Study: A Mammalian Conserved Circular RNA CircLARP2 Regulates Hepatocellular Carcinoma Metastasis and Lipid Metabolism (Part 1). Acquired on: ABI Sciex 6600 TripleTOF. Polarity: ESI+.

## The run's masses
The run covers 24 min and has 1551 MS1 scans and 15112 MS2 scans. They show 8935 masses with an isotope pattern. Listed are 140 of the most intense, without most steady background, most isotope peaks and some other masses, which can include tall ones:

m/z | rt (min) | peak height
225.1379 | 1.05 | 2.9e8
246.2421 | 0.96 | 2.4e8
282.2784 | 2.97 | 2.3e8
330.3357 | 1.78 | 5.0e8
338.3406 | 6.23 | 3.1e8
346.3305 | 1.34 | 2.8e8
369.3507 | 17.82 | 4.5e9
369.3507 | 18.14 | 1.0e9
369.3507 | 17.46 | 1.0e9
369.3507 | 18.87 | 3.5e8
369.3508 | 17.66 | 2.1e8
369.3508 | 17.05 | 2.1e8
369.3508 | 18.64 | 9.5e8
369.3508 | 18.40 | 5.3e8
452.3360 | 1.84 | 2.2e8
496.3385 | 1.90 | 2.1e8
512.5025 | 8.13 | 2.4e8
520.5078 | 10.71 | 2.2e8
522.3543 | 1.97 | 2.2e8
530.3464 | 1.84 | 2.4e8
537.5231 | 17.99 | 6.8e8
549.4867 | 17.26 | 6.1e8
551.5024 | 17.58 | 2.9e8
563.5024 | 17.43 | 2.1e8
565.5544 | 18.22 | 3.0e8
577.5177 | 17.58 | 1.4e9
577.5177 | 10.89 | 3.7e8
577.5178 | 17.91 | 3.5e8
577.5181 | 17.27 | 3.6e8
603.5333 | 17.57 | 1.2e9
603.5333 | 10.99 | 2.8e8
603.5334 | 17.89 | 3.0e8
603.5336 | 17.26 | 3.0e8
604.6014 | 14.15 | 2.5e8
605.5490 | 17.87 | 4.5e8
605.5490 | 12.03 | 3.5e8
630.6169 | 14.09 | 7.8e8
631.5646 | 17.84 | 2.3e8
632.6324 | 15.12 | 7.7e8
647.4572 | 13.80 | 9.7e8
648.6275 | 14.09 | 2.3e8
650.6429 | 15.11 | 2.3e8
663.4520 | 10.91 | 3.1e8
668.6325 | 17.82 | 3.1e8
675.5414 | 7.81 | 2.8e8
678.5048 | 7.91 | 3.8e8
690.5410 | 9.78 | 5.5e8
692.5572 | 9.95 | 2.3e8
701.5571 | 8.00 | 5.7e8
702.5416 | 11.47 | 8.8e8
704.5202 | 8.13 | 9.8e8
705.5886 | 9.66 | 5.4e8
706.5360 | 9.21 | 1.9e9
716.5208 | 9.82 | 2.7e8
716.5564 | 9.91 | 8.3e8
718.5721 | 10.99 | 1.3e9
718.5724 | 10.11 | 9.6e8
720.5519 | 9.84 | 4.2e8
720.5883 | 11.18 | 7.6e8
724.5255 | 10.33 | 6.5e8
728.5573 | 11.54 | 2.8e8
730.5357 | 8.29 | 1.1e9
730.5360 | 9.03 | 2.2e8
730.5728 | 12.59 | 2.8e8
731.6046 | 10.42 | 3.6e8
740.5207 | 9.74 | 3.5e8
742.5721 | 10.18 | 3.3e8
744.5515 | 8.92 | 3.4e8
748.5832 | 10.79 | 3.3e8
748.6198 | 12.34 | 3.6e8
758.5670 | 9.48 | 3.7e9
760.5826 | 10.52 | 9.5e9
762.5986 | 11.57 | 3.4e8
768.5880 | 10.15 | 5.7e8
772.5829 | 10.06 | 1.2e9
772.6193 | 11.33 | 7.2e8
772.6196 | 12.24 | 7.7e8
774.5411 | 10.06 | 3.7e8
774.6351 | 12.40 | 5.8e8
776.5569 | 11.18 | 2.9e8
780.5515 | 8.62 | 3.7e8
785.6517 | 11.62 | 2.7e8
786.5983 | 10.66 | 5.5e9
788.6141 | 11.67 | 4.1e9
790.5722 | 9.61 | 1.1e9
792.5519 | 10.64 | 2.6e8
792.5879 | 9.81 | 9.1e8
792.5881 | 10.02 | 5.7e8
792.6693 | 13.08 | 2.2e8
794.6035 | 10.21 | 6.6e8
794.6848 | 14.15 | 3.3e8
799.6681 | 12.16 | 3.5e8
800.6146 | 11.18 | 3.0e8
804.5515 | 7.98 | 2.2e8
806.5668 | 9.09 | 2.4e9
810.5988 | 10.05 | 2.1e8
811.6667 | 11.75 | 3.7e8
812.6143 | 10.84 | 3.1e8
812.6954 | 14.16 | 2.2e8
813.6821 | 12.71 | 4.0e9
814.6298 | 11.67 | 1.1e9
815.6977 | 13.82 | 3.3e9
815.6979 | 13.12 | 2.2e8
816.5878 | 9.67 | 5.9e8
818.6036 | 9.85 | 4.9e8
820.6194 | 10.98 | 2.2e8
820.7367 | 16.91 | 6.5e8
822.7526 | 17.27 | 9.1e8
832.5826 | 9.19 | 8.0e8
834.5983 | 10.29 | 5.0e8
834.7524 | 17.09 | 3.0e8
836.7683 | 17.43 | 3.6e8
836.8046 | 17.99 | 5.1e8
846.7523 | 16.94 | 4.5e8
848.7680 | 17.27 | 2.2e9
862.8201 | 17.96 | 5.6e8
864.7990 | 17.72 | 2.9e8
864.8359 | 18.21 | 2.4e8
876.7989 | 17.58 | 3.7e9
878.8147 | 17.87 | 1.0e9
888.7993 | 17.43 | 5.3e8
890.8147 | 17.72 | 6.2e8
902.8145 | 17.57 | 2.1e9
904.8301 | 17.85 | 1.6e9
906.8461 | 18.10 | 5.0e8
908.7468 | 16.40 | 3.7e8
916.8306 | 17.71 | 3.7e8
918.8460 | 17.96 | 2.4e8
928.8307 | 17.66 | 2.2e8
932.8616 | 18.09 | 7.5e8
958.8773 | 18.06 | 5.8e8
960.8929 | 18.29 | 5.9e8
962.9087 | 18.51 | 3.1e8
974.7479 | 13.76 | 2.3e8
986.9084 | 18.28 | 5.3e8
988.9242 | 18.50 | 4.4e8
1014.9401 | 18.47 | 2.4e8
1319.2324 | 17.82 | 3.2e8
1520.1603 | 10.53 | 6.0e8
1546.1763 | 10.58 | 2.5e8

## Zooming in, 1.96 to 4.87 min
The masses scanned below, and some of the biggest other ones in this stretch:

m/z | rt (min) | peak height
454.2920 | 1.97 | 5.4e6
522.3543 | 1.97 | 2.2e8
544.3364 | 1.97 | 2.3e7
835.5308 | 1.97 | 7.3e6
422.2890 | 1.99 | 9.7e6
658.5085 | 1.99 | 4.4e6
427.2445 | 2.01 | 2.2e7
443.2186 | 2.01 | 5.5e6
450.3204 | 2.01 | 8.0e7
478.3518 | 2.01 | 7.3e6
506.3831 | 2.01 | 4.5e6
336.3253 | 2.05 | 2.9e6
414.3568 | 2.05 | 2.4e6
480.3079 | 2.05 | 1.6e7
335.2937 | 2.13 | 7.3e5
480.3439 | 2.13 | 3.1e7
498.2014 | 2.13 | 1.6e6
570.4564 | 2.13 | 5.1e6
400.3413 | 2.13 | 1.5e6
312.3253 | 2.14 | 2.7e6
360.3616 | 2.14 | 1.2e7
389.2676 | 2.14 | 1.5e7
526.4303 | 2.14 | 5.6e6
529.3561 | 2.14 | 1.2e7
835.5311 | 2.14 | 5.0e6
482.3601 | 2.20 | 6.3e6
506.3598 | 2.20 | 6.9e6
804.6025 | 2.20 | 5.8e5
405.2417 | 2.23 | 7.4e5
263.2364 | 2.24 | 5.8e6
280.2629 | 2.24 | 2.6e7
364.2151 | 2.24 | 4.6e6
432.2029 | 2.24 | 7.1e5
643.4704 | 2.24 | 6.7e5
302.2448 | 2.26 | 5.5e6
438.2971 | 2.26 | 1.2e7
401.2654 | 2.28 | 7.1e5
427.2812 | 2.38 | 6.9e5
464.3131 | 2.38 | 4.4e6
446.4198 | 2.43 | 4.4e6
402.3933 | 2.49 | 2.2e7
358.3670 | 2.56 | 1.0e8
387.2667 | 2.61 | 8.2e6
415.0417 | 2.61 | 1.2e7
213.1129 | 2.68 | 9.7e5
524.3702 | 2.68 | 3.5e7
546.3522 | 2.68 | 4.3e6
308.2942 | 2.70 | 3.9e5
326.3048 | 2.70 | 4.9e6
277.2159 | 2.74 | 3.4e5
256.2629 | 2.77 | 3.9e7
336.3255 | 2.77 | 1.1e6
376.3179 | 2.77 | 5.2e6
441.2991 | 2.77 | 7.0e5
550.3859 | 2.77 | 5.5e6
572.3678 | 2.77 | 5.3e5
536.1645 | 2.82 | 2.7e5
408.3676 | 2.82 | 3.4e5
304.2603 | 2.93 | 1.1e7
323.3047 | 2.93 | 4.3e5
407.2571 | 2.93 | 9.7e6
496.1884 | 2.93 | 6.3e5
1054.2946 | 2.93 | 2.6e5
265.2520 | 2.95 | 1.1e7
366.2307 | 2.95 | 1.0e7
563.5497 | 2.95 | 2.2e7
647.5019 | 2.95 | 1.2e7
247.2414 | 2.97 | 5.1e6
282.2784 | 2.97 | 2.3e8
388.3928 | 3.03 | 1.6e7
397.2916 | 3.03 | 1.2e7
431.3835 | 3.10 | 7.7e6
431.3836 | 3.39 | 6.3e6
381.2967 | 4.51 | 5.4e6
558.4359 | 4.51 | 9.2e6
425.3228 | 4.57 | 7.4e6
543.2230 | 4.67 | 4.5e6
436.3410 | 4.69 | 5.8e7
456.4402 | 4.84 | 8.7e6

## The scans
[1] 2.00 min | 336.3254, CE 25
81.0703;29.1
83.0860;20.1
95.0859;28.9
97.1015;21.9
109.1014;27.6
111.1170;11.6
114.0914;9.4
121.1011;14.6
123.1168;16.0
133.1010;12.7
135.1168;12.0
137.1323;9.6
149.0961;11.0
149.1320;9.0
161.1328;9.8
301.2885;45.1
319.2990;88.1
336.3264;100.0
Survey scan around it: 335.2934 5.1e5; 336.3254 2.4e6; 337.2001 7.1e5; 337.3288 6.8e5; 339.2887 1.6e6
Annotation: A weak lead: FA 22:2 amide, C22H41NO, [M+H]+.
Peak formulas, by exact mass:
  336.3264 precursor
  319.2990 C22H39O+
  301.2885 C22H37+
  161.1328 C12H17+
  149.1320 C11H17+
  149.0961 C10H13O+
  137.1323 C10H17+
  135.1168 C10H15+
  133.1010 C10H13+
  123.1168 C9H15+
  121.1011 C9H13+
  114.0914 C6H12NO+
  111.1170 C8H15+
  109.1014 C8H13+
  97.1015 C7H13+
  95.0859 C7H11+
  83.0860 C6H11+
  81.0703 C6H9+

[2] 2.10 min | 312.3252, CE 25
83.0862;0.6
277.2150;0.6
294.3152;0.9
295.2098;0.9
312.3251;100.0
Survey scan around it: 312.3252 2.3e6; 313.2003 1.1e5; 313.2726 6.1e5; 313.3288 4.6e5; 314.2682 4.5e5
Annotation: Ion formula C20H42NO+; adduct and structure open.
Peak formulas, by exact mass:
  312.3251 precursor
  294.3152 C20H40N+
  83.0862 C6H11+

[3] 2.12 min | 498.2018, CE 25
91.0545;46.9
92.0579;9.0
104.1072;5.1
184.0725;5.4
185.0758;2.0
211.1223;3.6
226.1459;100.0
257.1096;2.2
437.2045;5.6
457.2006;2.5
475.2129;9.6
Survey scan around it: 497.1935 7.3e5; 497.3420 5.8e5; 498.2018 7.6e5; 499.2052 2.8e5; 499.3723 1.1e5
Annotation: Low-mass fragments fit 104.1072 C5H14NO+, 91.0545 C7H7+. No formula scored well. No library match.

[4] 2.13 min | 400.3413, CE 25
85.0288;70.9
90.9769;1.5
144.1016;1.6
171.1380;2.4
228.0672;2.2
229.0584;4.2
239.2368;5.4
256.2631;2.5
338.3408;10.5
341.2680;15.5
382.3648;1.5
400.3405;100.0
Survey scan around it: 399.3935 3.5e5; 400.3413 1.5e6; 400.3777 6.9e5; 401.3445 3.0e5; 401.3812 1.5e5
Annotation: Level 3: CAR 16:0 | C23H45NO4 | [M+H]+.
Peak formulas, by exact mass:
  400.3405 precursor
  341.2680 C20H37O4+
  239.2368 C16H31O+
  85.0288 C4H5O2+

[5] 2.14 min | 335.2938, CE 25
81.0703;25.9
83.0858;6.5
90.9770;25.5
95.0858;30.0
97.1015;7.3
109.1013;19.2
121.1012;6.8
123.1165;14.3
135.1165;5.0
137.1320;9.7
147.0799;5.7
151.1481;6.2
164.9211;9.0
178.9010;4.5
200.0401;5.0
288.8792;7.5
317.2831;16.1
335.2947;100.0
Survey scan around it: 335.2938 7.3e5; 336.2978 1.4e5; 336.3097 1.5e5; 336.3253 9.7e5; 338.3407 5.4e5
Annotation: Likely formula C22H38O2 ([M+H]+, ion C22H39O2+).
Peak formulas, by exact mass:
  335.2947 precursor
  317.2831 C22H37O+
  151.1481 C11H19+
  147.0799 C10H11O+
  137.1320 C10H17+
  135.1165 C10H15+
  123.1165 C9H15+
  121.1012 C9H13+
  109.1013 C8H13+
  97.1015 C7H13+
  95.0858 C7H11+
  83.0858 C6H11+
  81.0703 C6H9+

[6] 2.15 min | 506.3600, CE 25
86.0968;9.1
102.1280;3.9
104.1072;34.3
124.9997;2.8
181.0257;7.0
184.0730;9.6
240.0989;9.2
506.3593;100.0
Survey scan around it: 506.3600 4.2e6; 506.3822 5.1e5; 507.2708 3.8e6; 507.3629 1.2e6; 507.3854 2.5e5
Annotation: [M+H]+ of LPC O-18:2, C26H52NO6P.
Peak formulas, by exact mass:
  506.3593 precursor
  240.0989 C8H19NO5P+
  184.0730 C5H15NO4P+
  181.0257 C5H10O5P+
  124.9997 C2H6O4P+
  104.1072 C5H14NO+
  102.1280 C6H16N+
  86.0968 C5H12N+

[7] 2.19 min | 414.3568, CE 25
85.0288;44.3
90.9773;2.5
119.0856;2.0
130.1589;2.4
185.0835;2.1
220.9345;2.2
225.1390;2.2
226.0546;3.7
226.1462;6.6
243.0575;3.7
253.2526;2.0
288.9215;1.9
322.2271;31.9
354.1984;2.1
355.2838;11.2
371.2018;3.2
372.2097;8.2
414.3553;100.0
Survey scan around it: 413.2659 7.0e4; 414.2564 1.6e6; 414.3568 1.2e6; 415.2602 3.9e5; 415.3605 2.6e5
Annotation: Low-mass fragments fit 130.1589 C8H20N+, 85.0288 C4H5O2+. No formula scored well. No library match. The spectrum may be mixed.

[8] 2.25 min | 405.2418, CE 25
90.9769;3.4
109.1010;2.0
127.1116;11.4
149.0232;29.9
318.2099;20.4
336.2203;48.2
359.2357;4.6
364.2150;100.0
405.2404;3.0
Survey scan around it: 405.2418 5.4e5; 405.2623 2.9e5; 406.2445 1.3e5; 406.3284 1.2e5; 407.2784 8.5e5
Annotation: Low-mass fragments fit 127.1116 C8H15O+. Ranked ion formulas (unconfirmed): C19H37N2O5S+ 0.36. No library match.

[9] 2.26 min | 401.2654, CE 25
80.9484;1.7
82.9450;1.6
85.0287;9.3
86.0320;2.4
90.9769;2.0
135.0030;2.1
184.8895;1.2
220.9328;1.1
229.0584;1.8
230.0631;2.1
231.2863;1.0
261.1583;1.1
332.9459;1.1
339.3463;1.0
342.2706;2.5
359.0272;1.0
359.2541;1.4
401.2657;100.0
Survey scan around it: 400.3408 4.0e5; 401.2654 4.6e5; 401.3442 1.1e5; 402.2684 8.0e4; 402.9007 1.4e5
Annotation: Best ion formula, uncertain: C20H42KO5+. This ion alone may not settle the call.

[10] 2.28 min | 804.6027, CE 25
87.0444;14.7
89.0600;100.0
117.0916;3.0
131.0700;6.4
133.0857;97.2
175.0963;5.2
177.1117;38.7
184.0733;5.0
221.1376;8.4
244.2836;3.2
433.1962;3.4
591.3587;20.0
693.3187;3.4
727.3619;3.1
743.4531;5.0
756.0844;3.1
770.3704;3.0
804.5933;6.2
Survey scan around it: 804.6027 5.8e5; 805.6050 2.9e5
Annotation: Best ion formula, uncertain: C40H86NO14+. Class: Organooxygen compounds.
Peak formulas, by exact mass:
  591.3587 C26H55O14+
  221.1376 C10H21O5+
  177.1117 C8H17O4+
  175.0963 C8H15O4+
  133.0857 C6H13O3+
  131.0700 C6H11O3+
  89.0600 C4H9O2+
  87.0444 C4H7O2+
Chance of each structure for C40H82O14 [M+NH4]+:
  42% CCCCCCCCCCCCCCOCCOCCOCCOCCOCCOCCOCCOCCOCCOCCOCCOCCOCCO
  58% something else

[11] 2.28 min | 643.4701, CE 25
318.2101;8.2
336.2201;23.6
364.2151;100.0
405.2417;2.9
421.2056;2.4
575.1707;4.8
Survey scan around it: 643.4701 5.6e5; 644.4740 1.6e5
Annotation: Ranked ion formulas (unconfirmed): C35H67N2O6S+ 0.21. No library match.

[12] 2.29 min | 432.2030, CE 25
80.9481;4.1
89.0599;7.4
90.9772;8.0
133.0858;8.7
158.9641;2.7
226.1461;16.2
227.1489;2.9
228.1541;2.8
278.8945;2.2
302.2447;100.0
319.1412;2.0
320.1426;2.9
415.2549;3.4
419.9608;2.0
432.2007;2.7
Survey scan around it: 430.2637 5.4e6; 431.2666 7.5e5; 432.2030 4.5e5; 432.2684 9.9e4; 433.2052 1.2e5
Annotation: Low-mass fragments fit 133.0858 C6H13O3+, 89.0599 C4H9O2+. No formula scored well. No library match.

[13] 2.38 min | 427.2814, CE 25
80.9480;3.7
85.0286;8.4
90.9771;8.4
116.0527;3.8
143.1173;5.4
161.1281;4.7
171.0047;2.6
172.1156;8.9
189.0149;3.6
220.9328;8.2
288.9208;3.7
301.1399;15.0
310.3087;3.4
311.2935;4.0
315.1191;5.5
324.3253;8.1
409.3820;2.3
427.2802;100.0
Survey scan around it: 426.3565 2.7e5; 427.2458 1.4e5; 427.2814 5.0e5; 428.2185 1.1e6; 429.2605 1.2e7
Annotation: Low-mass fragments fit 161.1281 C7H17N2O2+, 85.0286 C4H5O2+. No formula scored well. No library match.

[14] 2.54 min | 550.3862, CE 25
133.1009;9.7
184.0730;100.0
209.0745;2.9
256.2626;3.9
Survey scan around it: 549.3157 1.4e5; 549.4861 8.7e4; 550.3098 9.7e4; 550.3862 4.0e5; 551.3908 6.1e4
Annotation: [M+H]+ of LPC 20:1, C28H56NO7P.
Peak formulas, by exact mass:
  184.0730 C5H15NO4P+
  133.1009 C10H13+

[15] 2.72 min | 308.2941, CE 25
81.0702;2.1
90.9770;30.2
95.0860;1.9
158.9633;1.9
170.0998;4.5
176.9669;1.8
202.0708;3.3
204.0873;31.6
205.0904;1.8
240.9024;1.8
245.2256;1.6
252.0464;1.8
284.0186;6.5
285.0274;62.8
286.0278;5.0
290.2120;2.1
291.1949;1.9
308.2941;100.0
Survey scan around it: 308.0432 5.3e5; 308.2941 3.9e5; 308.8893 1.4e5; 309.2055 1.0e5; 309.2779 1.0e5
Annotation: Ion formula C20H38NO+; adduct and structure open. This ion alone may not settle the call. Much of the strong signal is not assigned to this ion. The spectrum may be mixed.

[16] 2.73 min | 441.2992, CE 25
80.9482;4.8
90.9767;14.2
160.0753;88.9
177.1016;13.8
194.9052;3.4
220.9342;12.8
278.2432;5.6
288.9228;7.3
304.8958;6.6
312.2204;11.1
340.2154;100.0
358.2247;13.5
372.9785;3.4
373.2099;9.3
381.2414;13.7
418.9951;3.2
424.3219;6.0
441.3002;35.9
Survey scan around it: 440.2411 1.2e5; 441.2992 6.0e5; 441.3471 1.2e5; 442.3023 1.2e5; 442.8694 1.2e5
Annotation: No formula scored well. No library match.

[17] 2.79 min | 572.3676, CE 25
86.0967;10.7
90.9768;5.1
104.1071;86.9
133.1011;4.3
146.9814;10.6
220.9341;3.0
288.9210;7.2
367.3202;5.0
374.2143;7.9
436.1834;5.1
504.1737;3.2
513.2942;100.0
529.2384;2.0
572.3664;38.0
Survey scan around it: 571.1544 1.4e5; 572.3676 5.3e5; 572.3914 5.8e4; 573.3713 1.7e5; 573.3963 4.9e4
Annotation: This mass peaks at the same time as that of scan 14, and the two masses fit one molecule, C28H56NO7P, as [M+H]+ there and [M+Na]+ here. That would make the ion C28H56NNaO7P+.
Peak formulas, by exact mass:
  572.3664 precursor
  513.2942 C25H47NaO7P+
  367.3202 C23H43O3+
  146.9814 C2H5NaO4P+
  133.1011 C10H13+
  104.1071 C5H14NO+
  86.0967 C5H12N+

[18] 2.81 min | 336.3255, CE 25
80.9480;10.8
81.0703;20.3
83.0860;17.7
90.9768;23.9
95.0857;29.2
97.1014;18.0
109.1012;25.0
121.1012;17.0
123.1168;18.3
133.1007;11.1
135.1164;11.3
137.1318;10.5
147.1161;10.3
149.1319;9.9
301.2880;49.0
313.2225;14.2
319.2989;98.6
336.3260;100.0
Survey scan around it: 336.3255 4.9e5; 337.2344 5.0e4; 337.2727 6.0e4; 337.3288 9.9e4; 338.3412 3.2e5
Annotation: Ion formula C22H42NO+; adduct and structure open.
Peak formulas, by exact mass:
  336.3260 precursor
  319.2989 C22H39O+
  149.1319 C11H17+
  147.1161 C11H15+
  137.1318 C10H17+
  135.1164 C10H15+
  133.1007 C10H13+
  123.1168 C9H15+
  121.1012 C9H13+
  109.1012 C8H13+
  97.1014 C7H13+
  95.0857 C7H11+
  83.0860 C6H11+
  81.0703 C6H9+

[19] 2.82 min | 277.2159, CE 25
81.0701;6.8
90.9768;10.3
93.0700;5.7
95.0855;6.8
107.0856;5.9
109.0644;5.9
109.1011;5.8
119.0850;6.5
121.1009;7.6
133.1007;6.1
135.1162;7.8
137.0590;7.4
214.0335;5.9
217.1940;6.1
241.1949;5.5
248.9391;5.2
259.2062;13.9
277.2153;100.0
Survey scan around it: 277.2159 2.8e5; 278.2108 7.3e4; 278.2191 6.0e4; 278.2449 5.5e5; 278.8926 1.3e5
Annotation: Ion formula C18H29O2+; adduct and structure open.
Peak formulas, by exact mass:
  277.2153 precursor
  259.2062 C18H27O+
  241.1949 C18H25+
  137.0590 C8H9O2+
  135.1162 C10H15+
  133.1007 C10H13+
  121.1009 C9H13+
  119.0850 C9H11+
  109.1011 C8H13+
  109.0644 C7H9O+
  107.0856 C8H11+
  95.0855 C7H11+
  93.0700 C7H9+
  81.0701 C6H9+

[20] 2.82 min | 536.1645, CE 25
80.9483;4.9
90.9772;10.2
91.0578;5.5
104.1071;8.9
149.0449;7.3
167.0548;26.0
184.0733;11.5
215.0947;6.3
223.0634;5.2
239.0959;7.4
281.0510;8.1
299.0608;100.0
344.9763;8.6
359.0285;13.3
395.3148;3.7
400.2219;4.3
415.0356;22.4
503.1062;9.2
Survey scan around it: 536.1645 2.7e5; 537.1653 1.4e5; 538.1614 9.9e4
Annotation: Likely siloxane background ion.

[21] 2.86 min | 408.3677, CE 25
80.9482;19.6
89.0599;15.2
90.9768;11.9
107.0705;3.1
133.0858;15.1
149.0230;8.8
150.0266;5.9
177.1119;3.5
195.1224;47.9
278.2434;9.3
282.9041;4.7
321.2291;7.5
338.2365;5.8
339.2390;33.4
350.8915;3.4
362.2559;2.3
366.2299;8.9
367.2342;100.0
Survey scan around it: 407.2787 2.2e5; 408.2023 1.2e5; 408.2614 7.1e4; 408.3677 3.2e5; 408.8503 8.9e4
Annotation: Best ion formula, uncertain: C22H50NO5+. A better scan would help confirm this. Much of the strong signal is not assigned to this ion. The spectrum may be mixed.

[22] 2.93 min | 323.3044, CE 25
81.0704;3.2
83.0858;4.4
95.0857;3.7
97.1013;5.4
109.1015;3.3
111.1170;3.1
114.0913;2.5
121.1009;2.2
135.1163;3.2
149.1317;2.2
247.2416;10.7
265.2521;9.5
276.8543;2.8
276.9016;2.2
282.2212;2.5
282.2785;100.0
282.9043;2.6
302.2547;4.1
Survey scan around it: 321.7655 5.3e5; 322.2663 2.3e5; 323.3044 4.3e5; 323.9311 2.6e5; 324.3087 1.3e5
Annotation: Low-mass fragments fit 97.1013 C7H13+. Ranked ion formulas (unconfirmed): C20H39N2O+ 0.49. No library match.

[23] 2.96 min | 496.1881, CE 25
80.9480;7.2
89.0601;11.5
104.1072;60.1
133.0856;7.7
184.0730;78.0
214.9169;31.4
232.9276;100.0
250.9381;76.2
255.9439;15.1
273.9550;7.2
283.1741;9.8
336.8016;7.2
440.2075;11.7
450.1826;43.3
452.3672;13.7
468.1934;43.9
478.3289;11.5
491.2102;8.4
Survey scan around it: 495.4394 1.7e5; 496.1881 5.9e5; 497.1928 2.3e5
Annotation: Low-mass fragments fit 133.0856 C6H13O3+, 104.1072 C5H14NO+, 89.0601 C4H9O2+. No formula scored well. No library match.

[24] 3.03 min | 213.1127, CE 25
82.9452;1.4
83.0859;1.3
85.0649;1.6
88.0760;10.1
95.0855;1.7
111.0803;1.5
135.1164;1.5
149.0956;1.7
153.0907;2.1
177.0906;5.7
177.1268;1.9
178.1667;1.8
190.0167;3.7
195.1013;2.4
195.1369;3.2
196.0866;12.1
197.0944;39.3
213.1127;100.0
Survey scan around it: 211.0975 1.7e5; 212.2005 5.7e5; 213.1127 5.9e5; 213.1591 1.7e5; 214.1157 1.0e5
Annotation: Likely formula C12H12N4 ([M+H]+, ion C12H13N4+).
Peak formulas, by exact mass:
  213.1127 precursor
  197.0944 C12H11N3+•
  196.0866 C12H10N3+
Chance of each structure for C12H12N4 [M+H]+:
  13% carbazole-3,6,9-triamine, Nc1ccc2c(c1)c1cc(N)ccc1n2N
  10% carbazole-2,7,9-triamine, Nc1ccc2c3ccc(N)cc3n(N)c2c1
  5% 5,10-dihydrophenazine-2,8-diamine, Nc1ccc2c(c1)Nc1cc(N)ccc1N2
  5% biphenylene-2,3,6,7-tetramine, Nc1cc2c(cc1N)-c1cc(N)c(N)cc1-2
  67% something else

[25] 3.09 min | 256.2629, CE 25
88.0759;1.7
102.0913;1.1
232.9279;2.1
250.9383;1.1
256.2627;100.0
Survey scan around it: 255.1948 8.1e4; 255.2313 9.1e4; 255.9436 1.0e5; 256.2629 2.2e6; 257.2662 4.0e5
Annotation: Likely formula C16H33NO ([M+H]+, ion C16H34NO+).

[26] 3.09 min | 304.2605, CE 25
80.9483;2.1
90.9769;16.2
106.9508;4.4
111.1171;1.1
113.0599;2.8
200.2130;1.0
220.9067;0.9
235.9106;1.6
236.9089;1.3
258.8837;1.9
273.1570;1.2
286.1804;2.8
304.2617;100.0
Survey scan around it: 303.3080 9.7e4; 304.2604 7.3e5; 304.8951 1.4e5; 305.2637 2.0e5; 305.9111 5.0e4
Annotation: Ion formula C18H35NNaO+; adduct and structure open. This ion alone may not settle the call.

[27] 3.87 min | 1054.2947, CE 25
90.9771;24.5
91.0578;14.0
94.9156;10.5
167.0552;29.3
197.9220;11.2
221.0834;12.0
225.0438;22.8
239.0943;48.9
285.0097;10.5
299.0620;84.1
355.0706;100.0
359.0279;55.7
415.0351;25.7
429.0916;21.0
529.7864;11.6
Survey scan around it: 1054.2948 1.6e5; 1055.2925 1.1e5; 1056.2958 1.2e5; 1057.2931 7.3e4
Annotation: Likely siloxane background ion.

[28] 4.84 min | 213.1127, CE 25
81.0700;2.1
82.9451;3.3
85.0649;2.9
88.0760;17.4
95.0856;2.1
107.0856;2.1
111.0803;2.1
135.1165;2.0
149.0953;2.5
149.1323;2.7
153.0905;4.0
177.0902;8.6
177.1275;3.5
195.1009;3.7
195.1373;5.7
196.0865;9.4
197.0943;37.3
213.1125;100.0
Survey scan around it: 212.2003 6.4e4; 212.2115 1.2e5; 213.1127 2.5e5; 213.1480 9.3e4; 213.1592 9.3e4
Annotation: Likely formula C12H12N4 ([M+H]+, ion C12H13N4+).
Peak formulas, by exact mass:
  213.1125 precursor
  197.0943 C12H11N3+•
  196.0865 C12H10N3+
  107.0856 C8H11+
  81.0700 C6H9+
Chance of each structure for C12H12N4 [M+H]+:
  13% carbazole-3,6,9-triamine, Nc1ccc2c(c1)c1cc(N)ccc1n2N
  10% carbazole-2,7,9-triamine, Nc1ccc2c3ccc(N)cc3n(N)c2c1
  5% 5,10-dihydrophenazine-2,8-diamine, Nc1ccc2c(c1)Nc1cc(N)ccc1N2
  5% biphenylene-2,3,6,7-tetramine, Nc1cc2c(cc1N)-c1cc(N)c(N)cc1-2
  67% something else

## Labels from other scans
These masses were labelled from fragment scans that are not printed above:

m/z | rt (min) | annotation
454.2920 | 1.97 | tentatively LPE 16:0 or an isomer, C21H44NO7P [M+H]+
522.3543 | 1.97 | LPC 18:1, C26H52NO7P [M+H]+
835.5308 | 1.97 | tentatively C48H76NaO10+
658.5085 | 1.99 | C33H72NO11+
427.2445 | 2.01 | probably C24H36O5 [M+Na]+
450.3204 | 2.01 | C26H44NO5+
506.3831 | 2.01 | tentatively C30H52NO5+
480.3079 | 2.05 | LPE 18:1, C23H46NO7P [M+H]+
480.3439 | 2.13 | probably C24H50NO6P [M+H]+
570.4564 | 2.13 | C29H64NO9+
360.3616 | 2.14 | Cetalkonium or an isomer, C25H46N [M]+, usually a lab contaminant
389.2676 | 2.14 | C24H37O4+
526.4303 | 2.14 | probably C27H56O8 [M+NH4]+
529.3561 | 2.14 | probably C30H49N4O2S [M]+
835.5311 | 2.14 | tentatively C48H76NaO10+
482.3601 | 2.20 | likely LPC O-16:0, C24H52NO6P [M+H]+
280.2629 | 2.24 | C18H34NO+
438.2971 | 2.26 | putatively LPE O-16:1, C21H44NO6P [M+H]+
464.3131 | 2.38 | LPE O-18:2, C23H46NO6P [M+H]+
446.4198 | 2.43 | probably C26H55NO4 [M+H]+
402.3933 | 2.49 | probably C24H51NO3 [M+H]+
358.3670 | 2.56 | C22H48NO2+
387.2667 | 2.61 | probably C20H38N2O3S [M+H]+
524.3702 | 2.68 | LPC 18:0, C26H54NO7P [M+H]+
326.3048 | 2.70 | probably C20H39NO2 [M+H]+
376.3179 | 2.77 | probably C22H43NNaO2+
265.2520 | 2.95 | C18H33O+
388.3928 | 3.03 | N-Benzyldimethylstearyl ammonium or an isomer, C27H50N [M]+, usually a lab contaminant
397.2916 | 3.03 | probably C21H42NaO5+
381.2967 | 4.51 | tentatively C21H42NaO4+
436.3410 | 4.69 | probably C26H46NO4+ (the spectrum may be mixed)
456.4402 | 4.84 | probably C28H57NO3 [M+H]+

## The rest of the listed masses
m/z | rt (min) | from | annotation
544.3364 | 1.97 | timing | probably [M+Na]+ of the molecule that gives 522.3543 (LPC 18:1)
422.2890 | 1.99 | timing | probably [M+NH4]+ of the molecule that gives 427.2445 (C24H36O5)
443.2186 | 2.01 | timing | probably [M+K]+ of the molecule that gives 427.2445 (C24H36O5)
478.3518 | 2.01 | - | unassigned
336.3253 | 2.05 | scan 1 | tentatively FA 22:2 amide, C22H41NO [M+H]+, usually a lab contaminant
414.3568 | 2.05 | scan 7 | unassigned
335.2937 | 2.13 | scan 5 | probably C22H38O2 [M+H]+
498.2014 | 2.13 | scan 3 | unassigned
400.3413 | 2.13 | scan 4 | CAR 16:0, C23H45NO4 [M+H]+
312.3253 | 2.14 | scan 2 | C20H42NO+
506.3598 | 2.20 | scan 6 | LPC O-18:2, C26H52NO6P [M+H]+
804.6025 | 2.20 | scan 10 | tentatively C40H86NO14+
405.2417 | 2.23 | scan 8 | unassigned
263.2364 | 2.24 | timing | probably [M+H-NH3]+ of the molecule that gives 280.2629 (C18H33NO)
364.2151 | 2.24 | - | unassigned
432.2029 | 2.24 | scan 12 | unassigned
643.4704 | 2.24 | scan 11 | unassigned
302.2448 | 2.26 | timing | probably [M+Na]+ of the molecule that gives 280.2629 (C18H33NO)
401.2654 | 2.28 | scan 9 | tentatively C20H42KO5+
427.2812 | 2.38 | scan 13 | unassigned
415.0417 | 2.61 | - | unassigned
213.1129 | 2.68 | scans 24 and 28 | probably C12H12N4 [M+H]+
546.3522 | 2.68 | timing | probably [M+Na]+ of the molecule that gives 524.3702 (LPC 18:0)
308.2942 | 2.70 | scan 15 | probably C20H38NO+ (the spectrum may be mixed)
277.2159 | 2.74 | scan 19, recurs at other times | C18H29O2+ (perhaps background, or a peak's tail)
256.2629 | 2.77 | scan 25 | probably C16H33NO [M+H]+
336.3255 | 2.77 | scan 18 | C22H42NO+
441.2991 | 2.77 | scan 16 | unassigned
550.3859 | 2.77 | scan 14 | LPC 20:1, C28H56NO7P [M+H]+
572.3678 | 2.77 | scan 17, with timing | probably [M+Na]+ of the molecule that gives 550.3859 (LPC 20:1)
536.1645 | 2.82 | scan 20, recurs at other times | probably a siloxane background ion (perhaps background, or a peak's tail)
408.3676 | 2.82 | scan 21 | tentatively C22H50NO5+ (the spectrum may be mixed)
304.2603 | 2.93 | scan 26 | probably C18H35NNaO+, which with 282.2784 and 563.5497 fits [M+Na]+ of C18H35NO
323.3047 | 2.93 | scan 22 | unassigned
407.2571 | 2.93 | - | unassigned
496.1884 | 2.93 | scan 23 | unassigned
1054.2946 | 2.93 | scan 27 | probably a siloxane background ion
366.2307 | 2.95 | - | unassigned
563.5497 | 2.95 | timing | probably [2M+H]+ of the molecule that gives 304.2603 (C18H35NO)
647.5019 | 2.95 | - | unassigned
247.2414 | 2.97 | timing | probably [M+H-H2O]+ of the molecule that gives 265.2520 (C18H32O)
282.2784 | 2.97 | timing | probably [M+H]+ of the molecule that gives 304.2603 (C18H35NO)
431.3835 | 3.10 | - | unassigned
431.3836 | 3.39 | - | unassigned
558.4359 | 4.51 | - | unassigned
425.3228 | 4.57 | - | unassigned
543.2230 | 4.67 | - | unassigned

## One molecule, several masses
- At 1.97 min, 2 masses probably come from one molecule, LPC 18:1 (C26H52NO7P): 522.3543 [M+H]+ and 544.3364 [M+Na]+.
- At 2.01 min, 3 masses probably come from one molecule, C24H36O5: 427.2445 [M+Na]+, 422.2890 [M+NH4]+ and 443.2186 [M+K]+.
- At 2.24 min, 3 masses probably come from one molecule, C18H33NO: 280.2629 [M+H]+, 302.2448 [M+Na]+ and 263.2364 [M+H-NH3]+.
- At 2.68 min, 2 masses probably come from one molecule, LPC 18:0 (C26H54NO7P): 524.3702 [M+H]+ and 546.3522 [M+Na]+.
- At 2.77 min, 2 masses probably come from one molecule, LPC 20:1 (C28H56NO7P): 550.3859 [M+H]+ and 572.3678 [M+Na]+.
- At 2.93 min, 3 masses probably come from one molecule, C18H35NO: 304.2603 [M+Na]+, 282.2784 [M+H]+ and 563.5497 [2M+H]+.
- At 2.95 min, 2 masses probably come from one molecule, C18H32O: 265.2520 [M+H]+ and 247.2414 [M+H-H2O]+.